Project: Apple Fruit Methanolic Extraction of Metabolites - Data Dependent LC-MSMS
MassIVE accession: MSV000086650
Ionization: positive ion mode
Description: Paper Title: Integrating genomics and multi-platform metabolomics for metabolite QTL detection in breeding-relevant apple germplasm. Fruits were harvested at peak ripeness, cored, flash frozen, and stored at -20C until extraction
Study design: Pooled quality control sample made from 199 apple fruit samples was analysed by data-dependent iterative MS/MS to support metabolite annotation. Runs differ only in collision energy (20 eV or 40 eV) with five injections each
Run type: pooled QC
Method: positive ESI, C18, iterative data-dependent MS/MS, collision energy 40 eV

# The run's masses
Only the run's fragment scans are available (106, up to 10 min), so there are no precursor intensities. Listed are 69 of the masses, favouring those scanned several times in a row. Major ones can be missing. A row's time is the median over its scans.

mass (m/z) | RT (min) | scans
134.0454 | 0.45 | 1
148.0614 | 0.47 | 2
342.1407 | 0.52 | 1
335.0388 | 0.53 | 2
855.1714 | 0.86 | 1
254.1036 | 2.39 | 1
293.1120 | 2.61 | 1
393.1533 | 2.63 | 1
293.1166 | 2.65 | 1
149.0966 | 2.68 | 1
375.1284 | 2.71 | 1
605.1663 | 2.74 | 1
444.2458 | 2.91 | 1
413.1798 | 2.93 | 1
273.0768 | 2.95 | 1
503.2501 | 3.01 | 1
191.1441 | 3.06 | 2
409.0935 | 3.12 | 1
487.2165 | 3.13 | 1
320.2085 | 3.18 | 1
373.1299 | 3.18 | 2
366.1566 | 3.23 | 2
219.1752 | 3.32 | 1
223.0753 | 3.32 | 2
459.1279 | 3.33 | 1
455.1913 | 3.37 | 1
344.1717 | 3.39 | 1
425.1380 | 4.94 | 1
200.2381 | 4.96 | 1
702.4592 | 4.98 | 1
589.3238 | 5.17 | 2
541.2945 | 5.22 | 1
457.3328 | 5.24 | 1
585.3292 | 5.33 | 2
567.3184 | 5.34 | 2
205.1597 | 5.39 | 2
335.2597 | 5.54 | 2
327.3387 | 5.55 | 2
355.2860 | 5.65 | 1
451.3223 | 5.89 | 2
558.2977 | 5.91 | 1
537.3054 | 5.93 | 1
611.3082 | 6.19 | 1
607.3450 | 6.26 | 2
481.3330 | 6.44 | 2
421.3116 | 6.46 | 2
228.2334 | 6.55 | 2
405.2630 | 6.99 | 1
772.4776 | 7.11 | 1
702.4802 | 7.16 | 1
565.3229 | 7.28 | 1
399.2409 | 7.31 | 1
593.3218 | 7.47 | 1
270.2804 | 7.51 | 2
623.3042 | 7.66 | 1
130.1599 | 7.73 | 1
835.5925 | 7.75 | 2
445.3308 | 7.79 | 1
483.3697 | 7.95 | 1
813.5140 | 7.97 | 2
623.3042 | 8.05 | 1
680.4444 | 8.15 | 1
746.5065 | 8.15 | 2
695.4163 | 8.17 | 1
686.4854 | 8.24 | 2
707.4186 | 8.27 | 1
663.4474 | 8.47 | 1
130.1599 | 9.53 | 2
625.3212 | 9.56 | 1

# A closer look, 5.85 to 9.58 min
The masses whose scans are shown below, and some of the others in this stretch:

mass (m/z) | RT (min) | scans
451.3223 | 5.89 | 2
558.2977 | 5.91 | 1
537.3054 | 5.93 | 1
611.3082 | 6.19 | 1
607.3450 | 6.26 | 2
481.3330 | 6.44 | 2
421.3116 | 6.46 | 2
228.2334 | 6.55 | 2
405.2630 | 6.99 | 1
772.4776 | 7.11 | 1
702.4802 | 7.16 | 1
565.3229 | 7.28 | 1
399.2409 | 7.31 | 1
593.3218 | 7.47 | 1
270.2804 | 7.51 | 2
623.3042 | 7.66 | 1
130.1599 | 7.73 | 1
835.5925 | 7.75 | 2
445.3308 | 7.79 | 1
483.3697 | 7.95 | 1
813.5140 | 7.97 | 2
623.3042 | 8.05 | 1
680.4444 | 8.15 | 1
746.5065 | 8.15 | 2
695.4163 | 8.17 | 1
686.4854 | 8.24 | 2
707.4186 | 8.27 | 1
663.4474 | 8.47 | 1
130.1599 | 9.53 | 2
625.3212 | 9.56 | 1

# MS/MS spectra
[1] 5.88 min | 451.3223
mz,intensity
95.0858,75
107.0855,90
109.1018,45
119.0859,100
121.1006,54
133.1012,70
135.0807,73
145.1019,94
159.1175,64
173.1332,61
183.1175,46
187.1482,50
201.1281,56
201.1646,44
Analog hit: enoxolone | CC1(C(=O)O)CCC2(C)CCC3(C)C(=CC(=O)C4C5(C)CCC(O)C(C)(C)C5CCC43C)C2C1 | [M+H-H2O]+ | delta -2.0157 | -H2. 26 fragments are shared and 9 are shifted. That gives C30H43O3+. The scaffold is a hypothesis.
Annotated peaks:
95.0858 C7H11+
107.0855 C8H11+
109.1018 C8H13+
119.0859 C9H11+
121.1006 C9H13+
133.1012 C10H13+
135.0807 C9H11O+
145.1019 C11H13+
159.1175 C12H15+
173.1332 C13H17+
183.1175 C14H15+
187.1482 C14H19+
201.1646 C15H21+

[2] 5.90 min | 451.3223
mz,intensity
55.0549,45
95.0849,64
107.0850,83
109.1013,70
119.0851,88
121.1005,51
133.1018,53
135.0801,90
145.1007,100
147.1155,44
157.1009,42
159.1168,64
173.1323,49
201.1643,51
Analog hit: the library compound | CC(=CCCC(C)C1CCC2(C)C3=CCC4C(C)(C)C(=O)CCC4(C)C3CCC12C)C(=O)O | [M+H]+ | delta -4.0313 | -H4. 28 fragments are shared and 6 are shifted. That gives C30H42O3 ([M+H]+). The scaffold is a hypothesis.
Annotated peaks:
55.0549 C4H7+
95.0849 C7H11+
107.0850 C8H11+
109.1013 C8H13+
119.0851 C9H11+
121.1005 C9H13+
133.1018 C10H13+
145.1007 C11H13+
157.1009 C12H13+
159.1168 C12H15+
173.1323 C13H17+
201.1643 C15H21+

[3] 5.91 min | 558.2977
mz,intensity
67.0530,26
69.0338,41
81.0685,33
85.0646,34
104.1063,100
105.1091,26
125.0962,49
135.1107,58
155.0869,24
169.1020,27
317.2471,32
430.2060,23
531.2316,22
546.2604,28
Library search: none. Formula: undetermined. Low-mass fragments fit 169.1020 C13H13+, 104.1063 C5H14NO+. Possible markers: 104.1063 (choline).

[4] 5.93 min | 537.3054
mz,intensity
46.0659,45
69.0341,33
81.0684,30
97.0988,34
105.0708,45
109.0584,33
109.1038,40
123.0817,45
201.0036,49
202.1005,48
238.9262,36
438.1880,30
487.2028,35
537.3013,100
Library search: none. Formula: undetermined. Low-mass fragments fit 123.0817 C8H11O+, 105.0708 C8H9+, 69.0341 C4H5O+, 46.0659 C2H8N+.

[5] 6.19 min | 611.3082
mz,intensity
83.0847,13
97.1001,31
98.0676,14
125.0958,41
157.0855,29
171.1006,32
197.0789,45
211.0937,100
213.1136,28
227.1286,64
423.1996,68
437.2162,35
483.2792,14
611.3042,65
Tentative composition C29H48NaO12+.
Annotated peaks:
83.0847 C6H11+
125.0958 C8H13O+
157.0855 C8H13O3+
171.1006 C7H16NaO3+
197.0789 C8H14NaO4+
211.0937 C9H16NaO4+
213.1136 C11H17O4+
227.1286 C12H19O4+
423.1996 C20H32NaO8+ (C9H16O4 lost)
483.2792 C22H43O11+ (C7H5NaO lost)
611.3042 C29H48NaO12+ (precursor)

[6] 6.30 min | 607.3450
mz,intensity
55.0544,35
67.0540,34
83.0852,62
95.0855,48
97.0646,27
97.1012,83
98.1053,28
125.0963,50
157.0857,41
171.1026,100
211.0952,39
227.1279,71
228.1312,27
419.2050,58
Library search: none. Formula: undetermined. Low-mass fragments fit 171.1026 C9H15O3+, 97.1012 C7H13+, 95.0855 C7H11+, 83.0852 C6H11+, 67.0540 C5H7+, 55.0544 C4H7+.

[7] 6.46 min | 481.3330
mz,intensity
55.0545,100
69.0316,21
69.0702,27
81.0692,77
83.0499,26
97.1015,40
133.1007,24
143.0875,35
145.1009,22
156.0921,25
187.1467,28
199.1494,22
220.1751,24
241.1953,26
Tentative composition C31H45O4+. This ion alone may not settle the call. (p = 0.74).
Annotated peaks:
55.0545 C4H7+
69.0702 C5H9+
81.0692 C6H9+
83.0499 C5H7O+
97.1015 C7H13+
133.1007 C10H13+
145.1009 C11H13+
199.1494 C15H19+
241.1953 C18H25+

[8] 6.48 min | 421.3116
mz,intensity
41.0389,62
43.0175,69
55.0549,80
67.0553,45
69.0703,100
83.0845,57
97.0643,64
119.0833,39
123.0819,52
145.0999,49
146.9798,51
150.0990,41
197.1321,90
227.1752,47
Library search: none. Formula: undetermined. Low-mass fragments fit 69.0703 C5H9+, 67.0553 C5H7+, 55.0549 C4H7+, 43.0175 C2H3O+, 41.0389 C3H5+.

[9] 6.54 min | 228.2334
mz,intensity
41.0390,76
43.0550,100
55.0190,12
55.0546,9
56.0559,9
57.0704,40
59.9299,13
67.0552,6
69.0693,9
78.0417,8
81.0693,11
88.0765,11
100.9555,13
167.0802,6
C14H30NO+; most likely C14H29NO as [M+H]+. No structure assigned. (p = 0.94).
Annotated peaks:
41.0390 C3H5+ (C11H25NO lost)
43.0550 C3H7+ (C11H23NO lost)
55.0546 C4H7+ (C10H23NO lost)
57.0704 C4H9+ (C10H21NO lost)
67.0552 C5H7+
69.0693 C5H9+ (C9H21NO lost)
81.0693 C6H9+
88.0765 C4H10NO+ (C10H20 lost)
Structure candidates for C14H29NO [M+H]+, most likely first:
Tetradecanamide, CCCCCCCCCCCCCC(N)=O: 0.10
N-hexyloctanamide, CCCCCCCC(=O)NCCCCCC: 0.06
N-ethyldodecanamide, CCCCCCCCCCCC(=O)NCC: 0.04
N-octylhexanamide, CCCCCCCCNC(=O)CCCCC: 0.03
not listed: 0.77

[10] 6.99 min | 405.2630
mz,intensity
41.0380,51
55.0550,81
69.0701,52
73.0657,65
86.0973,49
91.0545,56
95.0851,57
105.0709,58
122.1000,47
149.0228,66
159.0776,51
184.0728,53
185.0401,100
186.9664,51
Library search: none. Formula: undetermined. Low-mass fragments fit 105.0709 C8H9+, 95.0851 C7H11+, 91.0545 C7H7+, 86.0973 C5H12N+, 73.0657 C4H9O+, 69.0701 C5H9+, 55.0550 C4H7+, 41.0380 C3H5+. Possible markers: 91.0545 (benzyl or tropylium).

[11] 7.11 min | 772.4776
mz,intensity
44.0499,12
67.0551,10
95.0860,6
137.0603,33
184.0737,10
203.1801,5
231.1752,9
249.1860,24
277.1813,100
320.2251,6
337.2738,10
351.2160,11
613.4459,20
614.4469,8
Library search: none. Formula: undetermined. Low-mass fragments fit 95.0860 C7H11+, 67.0551 C5H7+, 44.0499 C2H6N+.

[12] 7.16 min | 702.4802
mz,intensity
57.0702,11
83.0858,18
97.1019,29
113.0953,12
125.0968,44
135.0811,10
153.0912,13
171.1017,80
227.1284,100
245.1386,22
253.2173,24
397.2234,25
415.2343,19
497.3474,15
Tentative composition C37H68NO11+.
Annotated peaks:
57.0702 C4H9+
83.0858 C6H11+
97.1019 C7H13+
125.0968 C8H13O+
135.0811 C9H11O+
153.0912 C9H13O2+
171.1017 C9H15O3+
227.1284 C12H19O4+
245.1386 C12H21O5+
253.2173 C16H29O2+
397.2234 C21H33O7+
415.2343 C21H35O8+
497.3474 C28H49O7+

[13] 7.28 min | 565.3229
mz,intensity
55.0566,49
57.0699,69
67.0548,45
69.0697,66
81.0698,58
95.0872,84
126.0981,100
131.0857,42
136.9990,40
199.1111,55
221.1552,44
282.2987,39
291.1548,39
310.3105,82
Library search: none. Formula: undetermined. Low-mass fragments fit 131.0857 C10H11+, 81.0698 C6H9+, 69.0697 C5H9+, 67.0548 C5H7+, 57.0699 C4H9+.

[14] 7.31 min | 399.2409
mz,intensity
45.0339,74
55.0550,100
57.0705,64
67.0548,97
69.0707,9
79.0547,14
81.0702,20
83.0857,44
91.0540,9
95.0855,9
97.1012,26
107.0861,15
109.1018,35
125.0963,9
Tentative composition C21H35O7+. This spectrum alone may not be enough to confirm it. (p = 0.56).
Annotated peaks:
45.0339 C2H5O+
55.0550 C4H7+
57.0705 C4H9+
67.0548 C5H7+
69.0707 C5H9+
79.0547 C6H7+
81.0702 C6H9+
83.0857 C6H11+
91.0540 C7H7+
95.0855 C7H11+
97.1012 C7H13+
107.0861 C8H11+
109.1018 C8H13+
125.0963 C8H13O+

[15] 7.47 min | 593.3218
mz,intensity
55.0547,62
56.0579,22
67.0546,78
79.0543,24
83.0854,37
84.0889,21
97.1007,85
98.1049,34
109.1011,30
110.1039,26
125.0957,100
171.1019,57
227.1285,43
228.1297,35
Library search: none. Formula: undetermined. Low-mass fragments fit 109.1011 C8H13+, 97.1007 C7H13+, 83.0854 C6H11+, 79.0543 C6H7+, 67.0546 C5H7+, 55.0547 C4H7+.

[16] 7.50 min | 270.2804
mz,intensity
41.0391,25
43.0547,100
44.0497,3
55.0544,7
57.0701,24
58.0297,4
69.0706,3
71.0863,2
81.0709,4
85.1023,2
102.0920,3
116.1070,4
The ion is C17H36NO+. (p = 1.00).
Annotated peaks:
41.0391 C3H5+
43.0547 C3H7+
55.0544 C4H7+
57.0701 C4H9+
81.0709 C6H9+
116.1070 C6H14NO+ (C11H22 lost)

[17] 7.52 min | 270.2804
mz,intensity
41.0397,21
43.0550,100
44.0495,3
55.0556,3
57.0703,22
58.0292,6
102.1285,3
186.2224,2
The ion is C17H36NO+. (p = 1.00).
Annotated peaks:
43.0550 C3H7+
57.0703 C4H9+
58.0292 C2H4NO+

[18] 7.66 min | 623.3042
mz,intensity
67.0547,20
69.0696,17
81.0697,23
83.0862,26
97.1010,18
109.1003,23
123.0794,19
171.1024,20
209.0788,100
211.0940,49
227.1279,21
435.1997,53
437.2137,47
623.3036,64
Tentative composition C30H48NaO12+. (p = 0.58).
Annotated peaks:
67.0547 C5H7+
69.0696 C5H9+
81.0697 C6H9+
83.0862 C6H11+
97.1010 C7H13+
171.1024 C9H15O3+
209.0788 C9H14NaO4+
211.0940 C9H16NaO4+
227.1279 C12H19O4+
437.2137 C21H34NaO8+ (C9H14O4 lost)
623.3036 C30H48NaO12+ (precursor)

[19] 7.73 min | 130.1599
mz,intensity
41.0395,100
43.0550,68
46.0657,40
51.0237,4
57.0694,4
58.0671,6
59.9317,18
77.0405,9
The ion is C8H20N+. (p = 0.97).
Annotated peaks:
41.0395 C3H5+
43.0550 C3H7+ (C5H13N lost)
46.0657 C2H8N+ (C6H12 lost)
57.0694 C4H9+ (C4H11N lost)

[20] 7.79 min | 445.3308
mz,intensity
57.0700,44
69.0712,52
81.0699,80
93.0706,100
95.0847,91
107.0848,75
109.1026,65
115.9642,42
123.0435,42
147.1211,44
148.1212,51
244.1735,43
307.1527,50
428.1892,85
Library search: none. Formula: undetermined. Low-mass fragments fit 93.0706 C7H9+, 81.0699 C6H9+, 57.0700 C4H9+.

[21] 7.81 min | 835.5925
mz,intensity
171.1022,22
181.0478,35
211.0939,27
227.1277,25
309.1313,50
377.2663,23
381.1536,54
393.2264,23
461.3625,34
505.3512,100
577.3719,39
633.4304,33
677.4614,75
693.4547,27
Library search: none. Formula: undetermined.

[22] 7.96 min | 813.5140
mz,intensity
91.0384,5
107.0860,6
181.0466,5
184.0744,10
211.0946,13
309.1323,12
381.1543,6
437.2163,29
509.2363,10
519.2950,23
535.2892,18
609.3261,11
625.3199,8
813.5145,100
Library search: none. Formula: undetermined. Low-mass fragments fit 107.0860 C8H11+, 91.0384 C3H7O3+.

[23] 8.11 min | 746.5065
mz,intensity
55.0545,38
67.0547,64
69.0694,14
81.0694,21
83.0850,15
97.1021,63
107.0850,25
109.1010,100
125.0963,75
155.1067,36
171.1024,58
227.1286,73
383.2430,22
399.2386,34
C39H72NO12+; most likely C39H68O12 as [M+NH4]+. No structure assigned. (p = 0.92).
Annotated peaks:
55.0545 C4H7+
67.0547 C5H7+
69.0694 C5H9+
81.0694 C6H9+
83.0850 C6H11+
97.1021 C7H13+
107.0850 C8H11+
109.1010 C8H13+
125.0963 C8H13O+
155.1067 C9H15O2+
171.1024 C9H15O3+
227.1286 C12H19O4+
383.2430 C21H35O6+
399.2386 C21H35O7+

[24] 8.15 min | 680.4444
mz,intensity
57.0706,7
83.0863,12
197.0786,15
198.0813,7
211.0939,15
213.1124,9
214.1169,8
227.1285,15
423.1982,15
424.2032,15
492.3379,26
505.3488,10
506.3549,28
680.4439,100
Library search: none. Formula: undetermined. Low-mass fragments fit 83.0863 C6H11+, 57.0706 C4H9+.

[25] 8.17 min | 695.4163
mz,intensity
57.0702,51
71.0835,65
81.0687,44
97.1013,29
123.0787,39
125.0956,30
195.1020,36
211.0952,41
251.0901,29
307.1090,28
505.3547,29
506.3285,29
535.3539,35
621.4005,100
Tentative composition C36H64KO10+. This ion alone may not settle the call.

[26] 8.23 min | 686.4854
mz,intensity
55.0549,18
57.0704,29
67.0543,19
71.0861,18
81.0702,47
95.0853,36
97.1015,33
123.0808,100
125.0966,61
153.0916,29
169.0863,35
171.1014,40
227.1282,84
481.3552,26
Tentative composition C37H68NO10+.
Annotated peaks:
55.0549 C4H7+
57.0704 C4H9+
67.0543 C5H7+
71.0861 C5H11+
81.0702 C6H9+
95.0853 C7H11+
97.1015 C7H13+
123.0808 C8H11O+
125.0966 C8H13O+
153.0916 C9H13O2+
169.0863 C9H13O3+
171.1014 C9H15O3+
227.1282 C12H19O4+
481.3552 C28H49O6+

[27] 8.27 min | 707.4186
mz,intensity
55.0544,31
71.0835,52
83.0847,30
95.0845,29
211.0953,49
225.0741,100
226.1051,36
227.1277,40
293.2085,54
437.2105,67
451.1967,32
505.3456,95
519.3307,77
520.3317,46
Tentative composition C37H64KO10+. This ion alone may not settle the call.

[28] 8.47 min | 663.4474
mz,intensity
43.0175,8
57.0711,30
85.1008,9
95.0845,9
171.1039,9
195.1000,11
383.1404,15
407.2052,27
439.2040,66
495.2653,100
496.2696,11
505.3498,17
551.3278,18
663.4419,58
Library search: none. Formula: undetermined. Low-mass fragments fit 85.1008 C6H13+, 43.0175 C2H3O+.

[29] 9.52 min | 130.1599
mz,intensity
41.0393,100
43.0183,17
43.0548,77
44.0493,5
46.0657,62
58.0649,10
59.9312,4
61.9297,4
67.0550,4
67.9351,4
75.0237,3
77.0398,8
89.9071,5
The ion is C8H20N+. (p = 0.97).
Annotated peaks:
41.0393 C3H5+
43.0548 C3H7+ (C5H13N lost)
44.0493 C2H6N+ (C6H14 lost)
46.0657 C2H8N+ (C6H12 lost)
58.0649 C3H8N+ (C5H12 lost)

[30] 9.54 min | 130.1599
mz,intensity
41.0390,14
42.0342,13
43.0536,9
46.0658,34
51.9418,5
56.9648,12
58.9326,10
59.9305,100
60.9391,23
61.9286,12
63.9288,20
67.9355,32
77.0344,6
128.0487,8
Tentative composition C8H20N+. Much of the strong signal is not assigned to this ion.

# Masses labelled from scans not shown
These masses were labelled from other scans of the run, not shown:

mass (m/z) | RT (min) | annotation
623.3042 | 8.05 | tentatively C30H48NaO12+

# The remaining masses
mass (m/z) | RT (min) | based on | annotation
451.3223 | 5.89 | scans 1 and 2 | probably C30H42O3 [M+H]+
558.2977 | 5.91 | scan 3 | unlabelled
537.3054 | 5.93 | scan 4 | unlabelled
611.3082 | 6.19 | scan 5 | tentatively C29H48NaO12+
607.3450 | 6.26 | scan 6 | unlabelled
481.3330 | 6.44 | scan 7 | tentatively C31H45O4+
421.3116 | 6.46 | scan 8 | unlabelled
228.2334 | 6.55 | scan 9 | probably C14H29NO [M+H]+
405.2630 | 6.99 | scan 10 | unlabelled
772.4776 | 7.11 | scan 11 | unlabelled
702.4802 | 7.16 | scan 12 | tentatively C37H68NO11+
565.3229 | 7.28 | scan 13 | unlabelled
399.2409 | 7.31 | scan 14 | tentatively C21H35O7+
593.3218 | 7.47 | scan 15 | unlabelled
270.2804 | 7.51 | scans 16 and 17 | C17H36NO+
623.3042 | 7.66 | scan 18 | tentatively C30H48NaO12+
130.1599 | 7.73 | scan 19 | C8H20N+
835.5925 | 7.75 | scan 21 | unlabelled
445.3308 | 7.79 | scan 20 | unlabelled
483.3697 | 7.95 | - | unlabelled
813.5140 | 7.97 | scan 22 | unlabelled
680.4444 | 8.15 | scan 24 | unlabelled
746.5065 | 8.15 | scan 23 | probably C39H68O12 [M+NH4]+
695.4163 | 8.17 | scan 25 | tentatively C36H64KO10+
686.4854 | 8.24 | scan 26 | tentatively C37H68NO10+
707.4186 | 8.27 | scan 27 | tentatively C37H64KO10+
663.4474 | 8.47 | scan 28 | unlabelled
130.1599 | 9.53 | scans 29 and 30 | C8H20N+
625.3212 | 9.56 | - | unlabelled